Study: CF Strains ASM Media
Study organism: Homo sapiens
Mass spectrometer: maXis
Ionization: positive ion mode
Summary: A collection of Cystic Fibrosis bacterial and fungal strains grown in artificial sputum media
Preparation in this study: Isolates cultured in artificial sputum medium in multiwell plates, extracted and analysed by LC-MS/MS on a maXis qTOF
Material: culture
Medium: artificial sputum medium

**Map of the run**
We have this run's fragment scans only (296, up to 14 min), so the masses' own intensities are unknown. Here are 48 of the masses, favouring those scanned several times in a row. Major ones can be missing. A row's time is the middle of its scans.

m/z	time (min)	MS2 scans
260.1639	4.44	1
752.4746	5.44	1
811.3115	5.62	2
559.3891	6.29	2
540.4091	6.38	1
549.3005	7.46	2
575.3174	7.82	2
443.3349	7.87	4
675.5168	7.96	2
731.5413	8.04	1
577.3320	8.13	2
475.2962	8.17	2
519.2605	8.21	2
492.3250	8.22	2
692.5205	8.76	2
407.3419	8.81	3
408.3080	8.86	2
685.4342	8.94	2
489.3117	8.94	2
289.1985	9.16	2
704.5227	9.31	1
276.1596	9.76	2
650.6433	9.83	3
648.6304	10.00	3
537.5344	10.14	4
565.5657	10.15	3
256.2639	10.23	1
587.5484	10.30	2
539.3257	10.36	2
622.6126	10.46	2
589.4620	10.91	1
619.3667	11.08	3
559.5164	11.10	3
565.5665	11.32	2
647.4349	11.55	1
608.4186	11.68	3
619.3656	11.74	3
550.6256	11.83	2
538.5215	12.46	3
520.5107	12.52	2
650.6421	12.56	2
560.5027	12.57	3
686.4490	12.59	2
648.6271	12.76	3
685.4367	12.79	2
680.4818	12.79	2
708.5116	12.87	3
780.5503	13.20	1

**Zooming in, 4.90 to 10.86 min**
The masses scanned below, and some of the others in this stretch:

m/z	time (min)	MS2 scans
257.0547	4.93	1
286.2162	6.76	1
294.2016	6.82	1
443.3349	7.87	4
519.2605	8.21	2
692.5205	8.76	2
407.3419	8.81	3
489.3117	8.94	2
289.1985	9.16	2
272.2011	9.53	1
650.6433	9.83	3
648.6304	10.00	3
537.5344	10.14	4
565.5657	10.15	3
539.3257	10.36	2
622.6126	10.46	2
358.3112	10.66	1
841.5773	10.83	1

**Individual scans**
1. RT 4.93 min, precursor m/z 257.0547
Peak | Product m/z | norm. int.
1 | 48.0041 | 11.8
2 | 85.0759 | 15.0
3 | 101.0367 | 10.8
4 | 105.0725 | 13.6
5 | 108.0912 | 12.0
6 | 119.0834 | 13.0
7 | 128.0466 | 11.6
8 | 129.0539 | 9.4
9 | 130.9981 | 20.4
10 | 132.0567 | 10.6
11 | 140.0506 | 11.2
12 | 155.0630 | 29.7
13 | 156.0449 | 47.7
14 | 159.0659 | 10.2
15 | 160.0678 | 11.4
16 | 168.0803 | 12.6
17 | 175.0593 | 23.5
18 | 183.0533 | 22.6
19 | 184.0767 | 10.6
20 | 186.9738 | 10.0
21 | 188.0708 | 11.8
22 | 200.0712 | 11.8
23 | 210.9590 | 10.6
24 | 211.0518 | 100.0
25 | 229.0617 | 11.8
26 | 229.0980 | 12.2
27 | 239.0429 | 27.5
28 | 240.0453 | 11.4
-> Ion formula probably C13H9N2O4+.

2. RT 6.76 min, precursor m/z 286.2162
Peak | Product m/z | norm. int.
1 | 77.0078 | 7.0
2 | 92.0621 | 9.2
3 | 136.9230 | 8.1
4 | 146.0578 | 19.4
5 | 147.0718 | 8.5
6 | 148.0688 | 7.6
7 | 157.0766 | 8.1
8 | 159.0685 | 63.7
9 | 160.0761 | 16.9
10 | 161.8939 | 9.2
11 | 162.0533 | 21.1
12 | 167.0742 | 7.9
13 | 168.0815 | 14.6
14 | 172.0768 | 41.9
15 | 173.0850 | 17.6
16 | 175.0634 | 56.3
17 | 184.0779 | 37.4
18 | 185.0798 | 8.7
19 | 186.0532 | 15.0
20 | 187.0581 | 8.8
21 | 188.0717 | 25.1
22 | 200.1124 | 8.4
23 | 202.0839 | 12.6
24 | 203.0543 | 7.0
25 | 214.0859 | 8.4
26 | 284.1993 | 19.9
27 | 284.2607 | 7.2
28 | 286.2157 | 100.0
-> Likely formula C19H27NO ([M+H]+, ion C19H28NO+).

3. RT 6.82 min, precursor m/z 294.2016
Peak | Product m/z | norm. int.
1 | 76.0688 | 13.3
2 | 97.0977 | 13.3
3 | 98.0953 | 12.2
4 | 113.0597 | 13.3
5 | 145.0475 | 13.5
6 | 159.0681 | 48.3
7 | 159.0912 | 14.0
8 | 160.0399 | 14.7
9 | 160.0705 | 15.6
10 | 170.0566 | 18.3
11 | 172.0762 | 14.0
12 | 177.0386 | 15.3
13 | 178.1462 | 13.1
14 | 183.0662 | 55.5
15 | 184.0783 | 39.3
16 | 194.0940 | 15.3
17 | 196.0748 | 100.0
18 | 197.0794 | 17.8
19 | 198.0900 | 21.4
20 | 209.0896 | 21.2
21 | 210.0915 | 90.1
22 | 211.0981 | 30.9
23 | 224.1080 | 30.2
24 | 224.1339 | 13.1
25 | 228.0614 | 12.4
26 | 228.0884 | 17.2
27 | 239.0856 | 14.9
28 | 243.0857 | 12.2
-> By mass alone: 98.0953 C6H12N+. No formula scored well. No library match.

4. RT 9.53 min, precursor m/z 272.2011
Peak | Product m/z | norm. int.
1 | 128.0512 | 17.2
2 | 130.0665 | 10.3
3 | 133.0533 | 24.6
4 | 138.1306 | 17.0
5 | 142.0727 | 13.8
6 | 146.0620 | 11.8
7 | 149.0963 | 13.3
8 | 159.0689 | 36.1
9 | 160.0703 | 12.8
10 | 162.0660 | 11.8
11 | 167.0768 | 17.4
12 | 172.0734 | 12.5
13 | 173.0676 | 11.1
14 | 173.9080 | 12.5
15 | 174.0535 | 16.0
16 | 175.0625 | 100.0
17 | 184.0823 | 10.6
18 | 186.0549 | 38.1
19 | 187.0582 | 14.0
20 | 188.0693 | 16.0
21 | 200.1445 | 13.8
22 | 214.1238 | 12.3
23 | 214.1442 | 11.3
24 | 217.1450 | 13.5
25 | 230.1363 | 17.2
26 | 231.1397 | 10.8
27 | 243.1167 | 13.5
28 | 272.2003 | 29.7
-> Ion formula probably C18H26NO+. Much of the strong signal is not assigned to this ion.

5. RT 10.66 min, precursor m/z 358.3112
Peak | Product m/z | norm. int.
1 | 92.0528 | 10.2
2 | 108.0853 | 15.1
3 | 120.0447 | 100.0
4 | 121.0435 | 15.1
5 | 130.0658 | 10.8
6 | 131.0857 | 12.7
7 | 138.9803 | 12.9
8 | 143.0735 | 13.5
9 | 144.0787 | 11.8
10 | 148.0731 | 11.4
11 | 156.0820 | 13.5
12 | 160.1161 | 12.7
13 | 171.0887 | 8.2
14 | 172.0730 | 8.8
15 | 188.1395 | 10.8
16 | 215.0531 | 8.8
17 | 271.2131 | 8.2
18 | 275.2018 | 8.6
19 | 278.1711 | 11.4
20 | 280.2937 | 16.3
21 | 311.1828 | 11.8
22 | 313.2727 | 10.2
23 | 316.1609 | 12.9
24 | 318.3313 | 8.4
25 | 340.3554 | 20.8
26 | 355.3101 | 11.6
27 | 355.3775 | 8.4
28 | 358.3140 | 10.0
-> Likely formula C24H39NO ([M+H]+, ion C24H40NO+). Much of the strong signal is not assigned to this ion.

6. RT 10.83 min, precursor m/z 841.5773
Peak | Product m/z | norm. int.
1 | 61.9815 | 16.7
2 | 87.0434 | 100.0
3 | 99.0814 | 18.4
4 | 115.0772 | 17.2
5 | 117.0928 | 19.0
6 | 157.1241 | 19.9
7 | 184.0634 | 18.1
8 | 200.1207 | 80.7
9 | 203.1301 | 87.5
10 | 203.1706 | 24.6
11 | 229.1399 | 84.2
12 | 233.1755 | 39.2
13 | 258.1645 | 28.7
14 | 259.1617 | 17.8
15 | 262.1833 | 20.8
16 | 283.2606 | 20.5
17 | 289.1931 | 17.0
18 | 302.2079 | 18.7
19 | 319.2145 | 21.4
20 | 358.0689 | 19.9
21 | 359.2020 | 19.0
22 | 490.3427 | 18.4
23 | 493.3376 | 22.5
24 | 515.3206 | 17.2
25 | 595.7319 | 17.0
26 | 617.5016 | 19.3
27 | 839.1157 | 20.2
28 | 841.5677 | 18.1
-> By mass alone: 99.0814 C6H11O+, 87.0434 C4H7O2+. No formula scored well. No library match.

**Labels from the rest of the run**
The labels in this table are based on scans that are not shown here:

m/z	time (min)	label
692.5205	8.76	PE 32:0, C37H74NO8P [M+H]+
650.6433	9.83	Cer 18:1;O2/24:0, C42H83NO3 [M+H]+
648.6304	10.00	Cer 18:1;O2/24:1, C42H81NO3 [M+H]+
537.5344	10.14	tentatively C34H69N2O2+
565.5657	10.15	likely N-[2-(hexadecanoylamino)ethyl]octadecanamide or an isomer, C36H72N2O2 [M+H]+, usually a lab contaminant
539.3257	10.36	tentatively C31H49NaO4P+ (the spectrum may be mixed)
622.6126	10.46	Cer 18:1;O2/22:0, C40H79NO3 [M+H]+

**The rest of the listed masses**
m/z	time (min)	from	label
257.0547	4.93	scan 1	tentatively C13H9N2O4+
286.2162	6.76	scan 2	probably C19H27NO [M+H]+
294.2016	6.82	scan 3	unlabelled
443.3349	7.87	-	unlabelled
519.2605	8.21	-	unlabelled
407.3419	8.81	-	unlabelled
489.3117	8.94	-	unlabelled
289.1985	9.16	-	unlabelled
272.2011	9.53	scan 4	tentatively C18H26NO+ (the spectrum may be mixed)
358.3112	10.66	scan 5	probably C24H39NO [M+H]+ (the spectrum may be mixed)
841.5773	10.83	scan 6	unlabelled